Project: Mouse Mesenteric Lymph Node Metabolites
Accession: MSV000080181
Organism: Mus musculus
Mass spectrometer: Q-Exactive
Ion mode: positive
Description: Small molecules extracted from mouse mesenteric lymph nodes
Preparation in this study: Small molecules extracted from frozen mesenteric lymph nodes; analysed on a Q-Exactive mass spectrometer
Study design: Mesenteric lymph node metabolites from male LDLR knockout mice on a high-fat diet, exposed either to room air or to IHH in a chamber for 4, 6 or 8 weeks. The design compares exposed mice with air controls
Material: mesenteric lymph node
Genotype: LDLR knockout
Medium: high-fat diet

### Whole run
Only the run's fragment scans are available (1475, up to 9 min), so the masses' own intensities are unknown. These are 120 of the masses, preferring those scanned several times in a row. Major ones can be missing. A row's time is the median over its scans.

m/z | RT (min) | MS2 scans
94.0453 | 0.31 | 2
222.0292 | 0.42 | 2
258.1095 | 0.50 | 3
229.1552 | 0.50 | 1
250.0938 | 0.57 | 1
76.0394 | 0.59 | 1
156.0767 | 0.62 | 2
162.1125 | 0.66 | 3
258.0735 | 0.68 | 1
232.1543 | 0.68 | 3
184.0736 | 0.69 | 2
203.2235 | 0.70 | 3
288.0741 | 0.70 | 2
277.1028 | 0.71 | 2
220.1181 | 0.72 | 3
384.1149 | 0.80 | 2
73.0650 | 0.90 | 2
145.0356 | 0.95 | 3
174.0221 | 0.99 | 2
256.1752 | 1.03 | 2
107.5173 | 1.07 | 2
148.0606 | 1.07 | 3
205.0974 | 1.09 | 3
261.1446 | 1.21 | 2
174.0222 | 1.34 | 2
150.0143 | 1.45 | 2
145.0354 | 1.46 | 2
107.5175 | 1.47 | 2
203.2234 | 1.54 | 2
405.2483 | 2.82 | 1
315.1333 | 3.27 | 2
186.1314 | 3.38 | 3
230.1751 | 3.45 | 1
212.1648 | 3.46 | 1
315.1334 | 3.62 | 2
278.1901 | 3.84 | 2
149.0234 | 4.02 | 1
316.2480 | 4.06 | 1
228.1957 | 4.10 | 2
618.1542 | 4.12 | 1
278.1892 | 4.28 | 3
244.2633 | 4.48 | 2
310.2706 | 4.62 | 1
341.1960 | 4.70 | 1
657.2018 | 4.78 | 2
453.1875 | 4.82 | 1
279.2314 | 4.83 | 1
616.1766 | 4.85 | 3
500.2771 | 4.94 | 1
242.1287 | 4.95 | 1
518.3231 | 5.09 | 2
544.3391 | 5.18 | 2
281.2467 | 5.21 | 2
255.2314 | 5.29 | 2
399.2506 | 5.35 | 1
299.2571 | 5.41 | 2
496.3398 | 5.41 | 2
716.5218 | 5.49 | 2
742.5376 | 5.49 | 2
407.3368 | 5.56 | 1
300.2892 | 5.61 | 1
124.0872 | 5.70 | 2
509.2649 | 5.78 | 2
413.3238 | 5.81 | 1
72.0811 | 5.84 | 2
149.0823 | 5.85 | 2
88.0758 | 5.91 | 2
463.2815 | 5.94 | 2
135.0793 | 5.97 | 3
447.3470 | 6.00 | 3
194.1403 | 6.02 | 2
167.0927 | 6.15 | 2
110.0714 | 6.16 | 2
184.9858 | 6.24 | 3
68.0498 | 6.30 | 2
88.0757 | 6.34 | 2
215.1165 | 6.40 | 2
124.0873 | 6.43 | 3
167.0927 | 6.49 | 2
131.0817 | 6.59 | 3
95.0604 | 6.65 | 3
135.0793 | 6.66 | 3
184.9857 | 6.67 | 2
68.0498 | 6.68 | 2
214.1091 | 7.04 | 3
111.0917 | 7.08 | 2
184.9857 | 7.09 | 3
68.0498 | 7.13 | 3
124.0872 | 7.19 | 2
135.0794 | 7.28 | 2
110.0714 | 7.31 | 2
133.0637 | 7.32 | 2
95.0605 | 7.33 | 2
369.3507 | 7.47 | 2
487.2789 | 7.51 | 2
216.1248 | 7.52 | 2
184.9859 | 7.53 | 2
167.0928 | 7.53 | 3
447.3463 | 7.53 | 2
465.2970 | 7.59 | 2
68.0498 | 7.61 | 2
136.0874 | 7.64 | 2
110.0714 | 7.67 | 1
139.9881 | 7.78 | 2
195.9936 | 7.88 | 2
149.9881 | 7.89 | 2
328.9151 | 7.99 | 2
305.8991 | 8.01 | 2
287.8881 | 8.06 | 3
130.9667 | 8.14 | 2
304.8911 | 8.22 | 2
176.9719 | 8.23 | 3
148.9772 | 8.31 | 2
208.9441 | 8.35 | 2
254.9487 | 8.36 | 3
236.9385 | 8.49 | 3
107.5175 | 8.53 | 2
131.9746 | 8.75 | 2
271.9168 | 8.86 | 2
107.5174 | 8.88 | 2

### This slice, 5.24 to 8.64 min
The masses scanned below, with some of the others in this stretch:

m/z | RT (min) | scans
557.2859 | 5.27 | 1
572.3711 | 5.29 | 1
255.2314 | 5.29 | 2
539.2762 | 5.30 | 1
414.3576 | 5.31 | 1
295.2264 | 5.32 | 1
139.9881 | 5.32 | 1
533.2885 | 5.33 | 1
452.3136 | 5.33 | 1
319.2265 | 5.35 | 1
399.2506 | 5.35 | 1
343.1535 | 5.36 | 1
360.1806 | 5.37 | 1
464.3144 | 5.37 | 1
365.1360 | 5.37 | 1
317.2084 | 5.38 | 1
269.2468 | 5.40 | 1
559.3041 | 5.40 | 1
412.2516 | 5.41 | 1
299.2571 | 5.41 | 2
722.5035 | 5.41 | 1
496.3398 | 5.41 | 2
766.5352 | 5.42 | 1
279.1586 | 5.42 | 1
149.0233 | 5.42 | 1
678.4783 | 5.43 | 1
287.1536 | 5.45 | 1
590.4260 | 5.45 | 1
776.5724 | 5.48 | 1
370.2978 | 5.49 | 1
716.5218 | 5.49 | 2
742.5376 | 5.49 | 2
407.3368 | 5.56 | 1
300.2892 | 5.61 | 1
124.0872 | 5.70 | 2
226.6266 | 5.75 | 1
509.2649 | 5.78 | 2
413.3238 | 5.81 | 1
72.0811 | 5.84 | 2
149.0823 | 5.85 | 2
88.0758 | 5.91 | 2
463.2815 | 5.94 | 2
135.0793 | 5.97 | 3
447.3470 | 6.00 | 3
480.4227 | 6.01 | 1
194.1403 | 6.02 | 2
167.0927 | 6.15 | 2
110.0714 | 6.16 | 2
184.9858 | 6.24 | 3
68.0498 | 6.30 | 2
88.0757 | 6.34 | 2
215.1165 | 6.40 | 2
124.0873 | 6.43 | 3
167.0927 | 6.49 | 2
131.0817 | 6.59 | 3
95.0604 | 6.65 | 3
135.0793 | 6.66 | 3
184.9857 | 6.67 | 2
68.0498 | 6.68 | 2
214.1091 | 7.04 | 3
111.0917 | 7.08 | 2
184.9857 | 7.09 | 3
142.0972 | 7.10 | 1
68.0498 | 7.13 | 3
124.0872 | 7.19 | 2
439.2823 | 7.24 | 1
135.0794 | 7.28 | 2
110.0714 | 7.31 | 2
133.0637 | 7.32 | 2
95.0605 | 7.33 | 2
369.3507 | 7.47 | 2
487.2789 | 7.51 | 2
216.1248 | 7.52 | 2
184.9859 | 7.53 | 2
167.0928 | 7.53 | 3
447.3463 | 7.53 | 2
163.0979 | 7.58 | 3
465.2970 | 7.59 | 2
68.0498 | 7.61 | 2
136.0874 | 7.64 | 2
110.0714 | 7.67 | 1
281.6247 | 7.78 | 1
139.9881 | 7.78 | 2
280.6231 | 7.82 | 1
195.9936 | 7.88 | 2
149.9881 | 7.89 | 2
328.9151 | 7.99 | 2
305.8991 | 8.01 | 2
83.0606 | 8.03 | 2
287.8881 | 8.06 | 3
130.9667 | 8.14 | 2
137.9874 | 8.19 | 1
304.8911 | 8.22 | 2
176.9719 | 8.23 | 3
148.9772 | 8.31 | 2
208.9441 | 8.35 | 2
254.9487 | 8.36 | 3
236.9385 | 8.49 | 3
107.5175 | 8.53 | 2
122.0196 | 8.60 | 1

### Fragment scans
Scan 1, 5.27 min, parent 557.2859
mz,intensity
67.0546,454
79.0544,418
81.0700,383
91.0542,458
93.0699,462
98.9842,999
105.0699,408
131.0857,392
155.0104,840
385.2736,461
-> Assigned ions: 155.0104 C3H8O5P+, 98.9842 H4O4P+, 93.0699 C7H9+, 91.0542 C7H7+, 79.0544 C6H7+, 67.0546 C5H7+. Tentatively the lipid LPG 22:6 (C28H45O9P, [M+H]+).

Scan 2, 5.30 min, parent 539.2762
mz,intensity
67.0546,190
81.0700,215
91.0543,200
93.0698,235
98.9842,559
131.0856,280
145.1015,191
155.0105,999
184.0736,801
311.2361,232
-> Appears at about the same time as scan 1, and the two masses fit one molecule, C28H45O9P, as [M+H]+ there and [M+H-H2O]+ here. Going by this scan only: By mass alone: 145.1015 C11H13+, 131.0856 C10H11+, 93.0698 C7H9+, 91.0543 C7H7+, 81.0700 C6H9+. Possible markers: 91.0543 (benzyl or tropylium). No formula scored well. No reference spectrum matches.

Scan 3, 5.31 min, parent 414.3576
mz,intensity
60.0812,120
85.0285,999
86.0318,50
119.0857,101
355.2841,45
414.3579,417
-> Level 3: CAR 17:0 | C24H47NO4 | [M+H]+.

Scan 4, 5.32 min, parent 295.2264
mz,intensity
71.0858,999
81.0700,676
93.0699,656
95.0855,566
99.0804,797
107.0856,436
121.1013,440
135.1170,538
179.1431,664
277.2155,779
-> Neutral losses: H2O to 277.2155. Likely formula C18H30O3 ([M+H]+, ion C18H31O3+). Class: Fatty Acyls.

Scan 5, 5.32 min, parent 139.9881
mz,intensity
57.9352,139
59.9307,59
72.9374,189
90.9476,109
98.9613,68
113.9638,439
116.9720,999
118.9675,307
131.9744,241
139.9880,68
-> Likely inorganic or metal-containing ion.

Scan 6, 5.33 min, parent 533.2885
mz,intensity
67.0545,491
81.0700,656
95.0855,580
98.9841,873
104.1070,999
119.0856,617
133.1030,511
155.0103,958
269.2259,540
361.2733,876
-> By mass alone: 119.0856 C9H11+, 104.1070 C5H14NO+, 95.0855 C7H11+, 81.0700 C6H9+, 67.0545 C5H7+. Possible markers: 104.1070 (choline). No formula scored well. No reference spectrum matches.

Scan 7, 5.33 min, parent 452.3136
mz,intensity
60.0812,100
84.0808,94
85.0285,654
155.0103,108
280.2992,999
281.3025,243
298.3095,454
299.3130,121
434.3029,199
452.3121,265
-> Comes out with scan 3, and the two masses fit one molecule, C24H47NO4, as [M+H]+ there and [M+K]+ here. Without that clue: Neutral losses: H2O to 434.3029. Tentatively the lipid LPE O-17:1 (C22H46NO6P, [M+H]+).

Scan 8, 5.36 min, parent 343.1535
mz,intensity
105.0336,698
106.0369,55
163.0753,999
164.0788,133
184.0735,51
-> Tentatively Di(propylene glycol) dibenzoate, CC(COCC(C)OC(=O)c1ccccc1)OC(=O)c1ccccc1 (C20H22O5, [M+H]+). Class: Benzene and substituted derivatives.
Candidates for C20H22O5 [M+H]+, with the chance of each: 0.60 Di(propylene glycol) dibenzoate, CC(COCC(C)OC(=O)c1ccccc1)OC(=O)c1ccccc1 | 0.11 2-(2-benzoyloxypropoxy)propyl benzoate, CC(COC(=O)c1ccccc1)OCC(C)OC(=O)c1ccccc1 | 0.10 3-(3-benzoyloxypropoxy)propyl benzoate, O=C(OCCCOCCCOC(=O)c1ccccc1)c1ccccc1 | 0.09 2-(1-benzoyloxypropan-2-yloxy)propyl benzoate, CC(COC(=O)c1ccccc1)OC(C)COC(=O)c1ccccc1 | 0.10 none of these

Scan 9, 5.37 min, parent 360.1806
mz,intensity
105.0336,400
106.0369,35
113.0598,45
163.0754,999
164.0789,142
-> Elutes with scan 8, and the two masses fit one molecule, C20H22O5, as [M+H]+ there and [M+NH4]+ here. Assigned product ions: 163.0754 C10H11O2+, 113.0598 C6H9O2+, 105.0336 C7H5O+. Tentatively Di(propylene glycol) dibenzoate, CC(COCC(C)OC(=O)c1ccccc1)OC(=O)c1ccccc1 (C20H22O5, [M+NH4]+). Class: Benzene and substituted derivatives.
Candidates for C20H22O5 [M+NH4]+, with the chance of each: 0.61 Di(propylene glycol) dibenzoate, CC(COCC(C)OC(=O)c1ccccc1)OC(=O)c1ccccc1 | 0.14 2-(2-benzoyloxypropoxy)propyl benzoate, CC(COC(=O)c1ccccc1)OCC(C)OC(=O)c1ccccc1 | 0.06 2-(1-benzoyloxypropan-2-yloxy)propyl benzoate, CC(COC(=O)c1ccccc1)OC(C)COC(=O)c1ccccc1 | 0.04 3-(3-benzoyloxypropoxy)propyl benzoate, O=C(OCCCOCCCOC(=O)c1ccccc1)c1ccccc1 | 0.15 none of these

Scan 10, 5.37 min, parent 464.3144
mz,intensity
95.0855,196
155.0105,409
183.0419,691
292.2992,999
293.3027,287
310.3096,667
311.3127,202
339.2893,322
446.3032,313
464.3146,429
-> Neutral losses: H2O to 446.3032. Fragment formulas: 310.3096 C20H40NO+, 292.2992 C20H38N+, 183.0419 C5H12O5P+. Tentatively the lipid LPE O-18:2 (C23H46NO6P, [M+H]+).

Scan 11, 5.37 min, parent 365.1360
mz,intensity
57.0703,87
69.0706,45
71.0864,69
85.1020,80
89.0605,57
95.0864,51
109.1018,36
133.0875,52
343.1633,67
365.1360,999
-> Appears at about the same time as scan 8, and the two masses fit one molecule, C20H22O5, as [M+H]+ there and [M+Na]+ here. So this ion is probably C20H22NaO5+.

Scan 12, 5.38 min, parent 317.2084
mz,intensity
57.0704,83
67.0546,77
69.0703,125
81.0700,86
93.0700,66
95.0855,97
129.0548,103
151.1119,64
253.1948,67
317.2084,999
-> Elutes with scan 4, and the two masses fit one molecule, C18H30O3, as [M+H]+ there and [M+Na]+ here. So this ion is probably C18H30NaO3+.

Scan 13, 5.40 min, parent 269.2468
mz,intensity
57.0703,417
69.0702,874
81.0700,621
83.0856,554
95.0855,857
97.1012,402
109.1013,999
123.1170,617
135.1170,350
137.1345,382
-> Ion formula C17H33O2+; adduct and structure open.

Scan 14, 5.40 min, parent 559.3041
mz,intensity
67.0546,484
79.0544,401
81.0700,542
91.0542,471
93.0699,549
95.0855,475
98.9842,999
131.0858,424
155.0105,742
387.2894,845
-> Fragments: 387.2894 C25H39O3+, 155.0105 C3H8O5P+, 98.9842 H4O4P+. Tentatively the lipid LPG 22:5 (C28H47O9P, [M+H]+).

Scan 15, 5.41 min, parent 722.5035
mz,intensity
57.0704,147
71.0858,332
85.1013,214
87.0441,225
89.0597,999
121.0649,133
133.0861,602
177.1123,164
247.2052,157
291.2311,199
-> Tentatively CCCCCCCCCc1ccc(OCCOCCOCCOCCOCCOCCOCCOCCOCCOCCOCCO)cc1 or a related isomer (C37H68O12, [M+NH4]+). Class: Phenol ethers.
Candidates for C37H68O12 [M+NH4]+, with the chance of each: 0.37 CCCCCCCCCc1ccc(OCCOCCOCCOCCOCCOCCOCCOCCOCCOCCOCCO)cc1 | 0.11 CCCCCCC(C)(C)c1ccc(OCCOCCOCCOCCOCCOCCOCCOCCOCCOCCOCCO)cc1 | 0.06 CCC(C)CCC(CC)c1ccc(OCCOCCOCCOCCOCCOCCOCCOCCOCCOCCOCCO)cc1 | 0.46 none of these

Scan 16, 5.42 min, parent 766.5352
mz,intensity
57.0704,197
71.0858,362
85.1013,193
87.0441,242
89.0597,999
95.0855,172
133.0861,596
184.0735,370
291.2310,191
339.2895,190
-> By mass alone: 89.0597 C4H9O2+, 87.0441 C4H7O2+, 85.1013 C6H13+, 71.0858 C5H11+, 57.0704 C4H9+. Possible markers: 89.0597 (polyethylene glycol unit). No formula scored well. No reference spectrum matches.

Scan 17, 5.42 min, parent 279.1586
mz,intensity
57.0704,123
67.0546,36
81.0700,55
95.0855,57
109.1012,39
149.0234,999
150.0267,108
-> Fragments: 149.0234 C8H5O3+, 95.0855 C7H11+, 81.0700 C6H9+, 57.0704 C4H9+. Tentatively Dibutyl phthalate, CCCCOC(=O)c1ccccc1C(=O)OCCCC or a related isomer (C16H22O4, [M+H]+). Class: Benzene and substituted derivatives.

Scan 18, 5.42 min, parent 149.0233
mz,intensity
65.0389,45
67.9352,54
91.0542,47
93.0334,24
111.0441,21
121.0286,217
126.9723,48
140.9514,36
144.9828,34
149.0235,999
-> Ion formula C8H5O3+; adduct and structure open.

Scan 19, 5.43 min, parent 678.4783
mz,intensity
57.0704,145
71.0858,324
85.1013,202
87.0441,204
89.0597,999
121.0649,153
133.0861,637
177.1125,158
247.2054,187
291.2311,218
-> Assigned product ions: 291.2311 C19H31O2+, 133.0861 C6H13O3+, 89.0597 C4H9O2+, 87.0441 C4H7O2+, 85.1013 C6H13+, 71.0858 C5H11+. Tentatively CCCCCCCCCc1ccc(OCCOCCOCCOCCOCCOCCOCCOCCOCCOCCO)cc1 or a related isomer (C35H64O11, [M+NH4]+).
Candidates for C35H64O11 [M+NH4]+, with the chance of each: 0.17 CCCCCCCCCc1ccc(OCCOCCOCCOCCOCCOCCOCCOCCOCCOCCO)cc1 | 0.14 CCCCCCC(C)(C)c1ccc(OCCOCCOCCOCCOCCOCCOCCOCCOCCOCCO)cc1 | 0.06 CC(C)CC(C)CC(C)c1ccc(OCCOCCOCCOCCOCCOCCOCCOCCOCCOCCO)cc1 | 0.63 none of these

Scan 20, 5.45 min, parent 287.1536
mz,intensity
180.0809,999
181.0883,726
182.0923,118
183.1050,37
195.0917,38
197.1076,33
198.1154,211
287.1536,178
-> Likely formula C20H18N2 ([M+H]+, ion C20H19N2+).

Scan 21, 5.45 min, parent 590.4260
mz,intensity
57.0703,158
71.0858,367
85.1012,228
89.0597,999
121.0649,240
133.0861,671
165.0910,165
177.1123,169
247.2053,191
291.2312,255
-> Tentatively CCCCCCCCCc1ccc(OCCOCCOCCOCCOCCOCCOCCOCCO)cc1 or a related isomer (C31H56O9, [M+NH4]+). Class: Phenol ethers.
Candidates for C31H56O9 [M+NH4]+, with the chance of each: 0.42 CCCCCCCCCc1ccc(OCCOCCOCCOCCOCCOCCOCCOCCO)cc1 | 0.07 CCCCCCC(C)(C)c1ccc(OCCOCCOCCOCCOCCOCCOCCOCCO)cc1 | 0.03 CCC(C)CCC(CC)c1ccc(OCCOCCOCCOCCOCCOCCOCCOCCO)cc1 | 0.48 none of these

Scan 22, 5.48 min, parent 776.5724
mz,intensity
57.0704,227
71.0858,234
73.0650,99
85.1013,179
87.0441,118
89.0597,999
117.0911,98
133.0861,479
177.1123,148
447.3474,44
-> Fragment formulas: 133.0861 C6H13O3+, 89.0597 C4H9O2+, 71.0858 C5H11+. Likely formula C38H78O14 ([M+NH4]+, ion C38H82NO14+). Class: Organooxygen compounds.
Candidates for C38H78O14 [M+NH4]+, with the chance of each: 0.47 CCCCCCCCCCCCOCCOCCOCCOCCOCCOCCOCCOCCOCCOCCOCCOCCOCCO | 0.53 none of these

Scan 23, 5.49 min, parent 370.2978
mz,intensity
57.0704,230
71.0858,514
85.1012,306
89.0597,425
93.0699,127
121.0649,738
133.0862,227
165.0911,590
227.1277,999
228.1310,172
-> Level 3: C21H36O4 | [M+NH4]+ | MG 18:3 or isomer. The chain is known only by its carbons and double bonds. Class: monoacylglycerol.

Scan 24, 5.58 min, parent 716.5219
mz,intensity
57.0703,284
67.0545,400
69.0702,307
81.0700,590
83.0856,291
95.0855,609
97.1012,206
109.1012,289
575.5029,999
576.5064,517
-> Ion formula C39H75NO8P+; adduct and structure open. Class: Glycerophospholipids.

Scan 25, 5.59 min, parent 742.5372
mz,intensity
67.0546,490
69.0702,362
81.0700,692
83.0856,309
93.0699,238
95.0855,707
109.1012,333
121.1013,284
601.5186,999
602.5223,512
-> Ion formula C41H77NO8P+; adduct and structure open. Class: Glycerophospholipids.

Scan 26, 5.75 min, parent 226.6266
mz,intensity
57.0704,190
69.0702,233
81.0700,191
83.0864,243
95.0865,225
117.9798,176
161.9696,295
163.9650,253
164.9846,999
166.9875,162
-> No formula scored well. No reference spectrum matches.

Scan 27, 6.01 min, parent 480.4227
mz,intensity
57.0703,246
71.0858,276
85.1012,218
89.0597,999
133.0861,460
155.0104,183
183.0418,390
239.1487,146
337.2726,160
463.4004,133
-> Assigned product ions: 463.4004 C26H55O6+, 239.1487 C10H23O6+, 85.1012 C6H13+, 71.0858 C5H11+, 57.0703 C4H9+. Tentatively 2-[2-[2-[2-(2-hexadecoxyethoxy)ethoxy]ethoxy]ethoxy]ethanol, CCCCCCCCCCCCCCCCOCCOCCOCCOCCOCCO or a related isomer (C26H54O6, [M+NH4]+).
Candidates for C26H54O6 [M+NH4]+, with the chance of each: 0.43 2-[2-[2-[2-(2-hexadecoxyethoxy)ethoxy]ethoxy]ethoxy]ethanol, CCCCCCCCCCCCCCCCOCCOCCOCCOCCOCCO | 0.57 none of these

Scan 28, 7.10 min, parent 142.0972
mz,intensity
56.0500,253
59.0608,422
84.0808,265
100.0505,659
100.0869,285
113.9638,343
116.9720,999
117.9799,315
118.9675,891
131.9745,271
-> Neutral losses: C2H2O to 100.0869, C3H6 to 100.0505. Ion formula probably C6H12N3O+. Much of the strong signal is not assigned to this ion.

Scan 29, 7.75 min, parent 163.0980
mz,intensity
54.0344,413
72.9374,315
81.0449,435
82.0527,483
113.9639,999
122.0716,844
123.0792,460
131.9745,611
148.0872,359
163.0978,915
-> Fragment formulas: 122.0716 C6H8N3+, 81.0449 C4H5N2+, 54.0344 C3H4N+. Ion formula C8H11N4+; adduct and structure open.

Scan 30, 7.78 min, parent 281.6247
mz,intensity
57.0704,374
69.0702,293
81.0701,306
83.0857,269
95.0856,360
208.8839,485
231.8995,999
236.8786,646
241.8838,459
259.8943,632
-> By mass alone: 81.0701 C6H9+, 69.0702 C5H9+, 57.0704 C4H9+. No formula scored well. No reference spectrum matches.

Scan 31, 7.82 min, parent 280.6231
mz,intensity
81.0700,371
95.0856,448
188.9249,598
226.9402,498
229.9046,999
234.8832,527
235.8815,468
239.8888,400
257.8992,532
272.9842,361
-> Likely inorganic or metal-containing ion.

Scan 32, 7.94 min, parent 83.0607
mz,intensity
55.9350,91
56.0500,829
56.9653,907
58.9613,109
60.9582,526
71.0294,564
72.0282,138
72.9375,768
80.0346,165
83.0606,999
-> Neutral losses: HCN to 56.0500. Ion formula C4H7N2+; adduct and structure open. This scan alone may not settle the call. Much of the strong signal is not assigned to this ion.

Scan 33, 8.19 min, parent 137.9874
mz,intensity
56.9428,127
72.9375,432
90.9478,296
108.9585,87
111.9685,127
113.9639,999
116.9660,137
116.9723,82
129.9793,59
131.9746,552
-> Likely inorganic or metal-containing ion.

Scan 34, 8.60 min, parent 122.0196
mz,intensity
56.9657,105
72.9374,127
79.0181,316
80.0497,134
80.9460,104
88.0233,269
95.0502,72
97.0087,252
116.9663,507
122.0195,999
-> No formula scored well. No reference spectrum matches.

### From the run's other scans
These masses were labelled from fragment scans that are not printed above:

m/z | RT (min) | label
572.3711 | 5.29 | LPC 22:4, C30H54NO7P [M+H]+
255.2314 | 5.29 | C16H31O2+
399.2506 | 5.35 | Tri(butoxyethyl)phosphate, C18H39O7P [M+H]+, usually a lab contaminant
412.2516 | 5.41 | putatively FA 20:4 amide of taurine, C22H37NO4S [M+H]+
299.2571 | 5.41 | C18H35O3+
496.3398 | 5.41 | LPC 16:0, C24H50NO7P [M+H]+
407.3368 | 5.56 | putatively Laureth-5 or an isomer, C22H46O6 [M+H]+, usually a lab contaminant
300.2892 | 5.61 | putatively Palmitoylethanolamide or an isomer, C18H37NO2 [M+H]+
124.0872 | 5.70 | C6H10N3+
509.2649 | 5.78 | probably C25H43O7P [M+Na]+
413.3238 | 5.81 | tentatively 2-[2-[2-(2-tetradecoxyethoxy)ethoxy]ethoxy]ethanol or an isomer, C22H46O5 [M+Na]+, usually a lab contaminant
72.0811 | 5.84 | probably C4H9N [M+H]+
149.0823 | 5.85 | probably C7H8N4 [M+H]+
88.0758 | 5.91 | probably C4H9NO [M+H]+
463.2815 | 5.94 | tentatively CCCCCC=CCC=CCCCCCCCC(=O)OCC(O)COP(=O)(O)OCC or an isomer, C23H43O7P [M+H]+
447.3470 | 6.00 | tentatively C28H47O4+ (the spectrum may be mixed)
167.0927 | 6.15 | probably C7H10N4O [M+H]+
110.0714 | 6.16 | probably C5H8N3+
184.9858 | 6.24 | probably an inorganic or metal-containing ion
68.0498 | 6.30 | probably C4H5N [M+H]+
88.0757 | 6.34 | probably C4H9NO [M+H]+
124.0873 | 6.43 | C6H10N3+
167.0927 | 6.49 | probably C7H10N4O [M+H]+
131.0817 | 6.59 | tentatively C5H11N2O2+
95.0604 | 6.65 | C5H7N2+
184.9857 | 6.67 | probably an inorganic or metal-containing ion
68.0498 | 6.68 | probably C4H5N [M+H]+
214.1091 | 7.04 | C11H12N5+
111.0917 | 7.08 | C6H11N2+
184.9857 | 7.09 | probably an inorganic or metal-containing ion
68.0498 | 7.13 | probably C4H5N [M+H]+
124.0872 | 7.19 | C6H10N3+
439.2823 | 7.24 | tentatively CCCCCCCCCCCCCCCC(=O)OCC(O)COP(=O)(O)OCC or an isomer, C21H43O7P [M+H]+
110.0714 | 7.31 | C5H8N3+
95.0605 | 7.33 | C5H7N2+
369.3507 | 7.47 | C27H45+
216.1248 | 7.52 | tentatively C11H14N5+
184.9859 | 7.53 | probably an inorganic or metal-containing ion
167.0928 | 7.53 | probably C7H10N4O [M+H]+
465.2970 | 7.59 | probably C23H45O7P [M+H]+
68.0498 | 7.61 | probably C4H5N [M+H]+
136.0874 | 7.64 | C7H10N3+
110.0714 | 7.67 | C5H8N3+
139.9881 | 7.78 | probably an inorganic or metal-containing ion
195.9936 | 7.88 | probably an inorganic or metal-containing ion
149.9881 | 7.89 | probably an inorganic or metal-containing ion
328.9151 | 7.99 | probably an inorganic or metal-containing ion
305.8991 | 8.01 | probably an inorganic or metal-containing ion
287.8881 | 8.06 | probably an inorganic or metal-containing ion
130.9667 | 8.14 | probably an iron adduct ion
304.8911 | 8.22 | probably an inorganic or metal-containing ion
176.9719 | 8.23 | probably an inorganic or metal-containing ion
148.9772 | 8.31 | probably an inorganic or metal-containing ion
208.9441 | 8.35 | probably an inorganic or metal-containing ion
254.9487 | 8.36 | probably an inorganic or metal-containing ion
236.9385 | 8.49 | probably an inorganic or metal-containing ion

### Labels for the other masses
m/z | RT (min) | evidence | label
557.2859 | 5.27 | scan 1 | tentatively LPG 22:6, C28H45O9P [M+H]+
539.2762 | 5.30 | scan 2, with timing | probably [M+H-H2O]+ of the molecule that gives 557.2859 (tentatively LPG 22:6)
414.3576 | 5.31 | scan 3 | CAR 17:0, C24H47NO4 [M+H]+
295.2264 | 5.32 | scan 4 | probably C18H30O3 [M+H]+
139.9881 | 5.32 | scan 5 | probably an inorganic or metal-containing ion
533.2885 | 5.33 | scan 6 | not assigned
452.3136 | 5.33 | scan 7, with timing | tentatively LPE O-17:1, C22H46NO6P [M+H]+, though it may just be [M+K]+ of the molecule that gives 414.3576 (CAR 17:0)
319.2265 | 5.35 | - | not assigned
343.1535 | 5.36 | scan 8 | tentatively Di(propylene glycol) dibenzoate, C20H22O5 [M+H]+, usually a lab contaminant
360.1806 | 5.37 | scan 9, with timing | probably [M+NH4]+ of the molecule that gives 343.1535 (tentatively Di(propylene glycol) dibenzoate), usually a lab contaminant
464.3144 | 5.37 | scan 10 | tentatively LPE O-18:2, C23H46NO6P [M+H]+
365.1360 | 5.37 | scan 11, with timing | probably [M+Na]+ of the molecule that gives 343.1535 (tentatively Di(propylene glycol) dibenzoate), usually a lab contaminant
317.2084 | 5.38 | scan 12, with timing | probably [M+Na]+ of the molecule that gives 295.2264 (C18H30O3)
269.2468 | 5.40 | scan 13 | C17H33O2+
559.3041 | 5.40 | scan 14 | tentatively LPG 22:5, C28H47O9P [M+H]+
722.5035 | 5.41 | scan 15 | tentatively CCCCCCCCCc1ccc(OCCOCCOCCOCCOCCOCCOCCOCCOCCOCCOCCO)cc1 or an isomer, C37H68O12 [M+NH4]+, usually a lab contaminant
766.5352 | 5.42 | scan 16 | not assigned
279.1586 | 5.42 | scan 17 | tentatively Dibutyl phthalate or an isomer, C16H22O4 [M+H]+, usually a lab contaminant
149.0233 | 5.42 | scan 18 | C8H5O3+
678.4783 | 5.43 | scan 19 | tentatively CCCCCCCCCc1ccc(OCCOCCOCCOCCOCCOCCOCCOCCOCCOCCO)cc1 or an isomer, C35H64O11 [M+NH4]+, usually a lab contaminant
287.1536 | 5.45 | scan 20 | probably C20H18N2 [M+H]+
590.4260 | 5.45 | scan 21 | tentatively CCCCCCCCCc1ccc(OCCOCCOCCOCCOCCOCCOCCOCCO)cc1 or an isomer, C31H56O9 [M+NH4]+, usually a lab contaminant
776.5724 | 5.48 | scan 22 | probably C38H78O14 [M+NH4]+, in a PEG-type series, so probably a contaminant
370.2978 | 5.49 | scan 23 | tentatively MG 18:3 or an isomer, C21H36O4 [M+NH4]+
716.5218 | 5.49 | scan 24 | C39H75NO8P+
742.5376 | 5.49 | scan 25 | C41H77NO8P+
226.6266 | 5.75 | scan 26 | not assigned
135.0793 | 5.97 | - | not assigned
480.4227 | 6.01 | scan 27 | tentatively 2-[2-[2-[2-(2-hexadecoxyethoxy)ethoxy]ethoxy]ethoxy]ethanol or an isomer, C26H54O6 [M+NH4]+, usually a lab contaminant
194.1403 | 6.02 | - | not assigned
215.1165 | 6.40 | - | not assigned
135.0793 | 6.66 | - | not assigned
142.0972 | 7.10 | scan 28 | tentatively C6H12N3O+ (the spectrum may be mixed)
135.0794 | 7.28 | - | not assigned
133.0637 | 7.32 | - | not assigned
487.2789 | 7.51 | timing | probably [M+Na]+ of the molecule that gives 465.2970 (C23H45O7P)
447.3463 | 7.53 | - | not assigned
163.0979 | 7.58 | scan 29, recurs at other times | C8H11N4+ (perhaps background, or a peak's tail)
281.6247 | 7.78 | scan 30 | not assigned
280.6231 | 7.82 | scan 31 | probably an inorganic or metal-containing ion
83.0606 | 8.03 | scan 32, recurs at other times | probably C4H7N2+ (the spectrum may be mixed) (perhaps background, or a peak's tail)
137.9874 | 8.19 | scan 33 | probably an inorganic or metal-containing ion
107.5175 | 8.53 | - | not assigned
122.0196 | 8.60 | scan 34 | not assigned

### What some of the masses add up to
- At 5.27 min, 2 masses probably come from one molecule, tentatively LPG 22:6 (C28H45O9P): 557.2859 [M+H]+ and 539.2762 [M+H-H2O]+.
- At 5.32 min, 2 masses probably come from one molecule, C18H30O3: 295.2264 [M+H]+ and 317.2084 [M+Na]+.
- At 5.36 min, 3 masses probably come from one molecule, tentatively Di(propylene glycol) dibenzoate (C20H22O5), usually a lab contaminant: 343.1535 [M+H]+, 365.1360 [M+Na]+ and 360.1806 [M+NH4]+.
- At 7.59 min, 2 masses probably come from one molecule, C23H45O7P: 465.2970 [M+H]+ and 487.2789 [M+Na]+.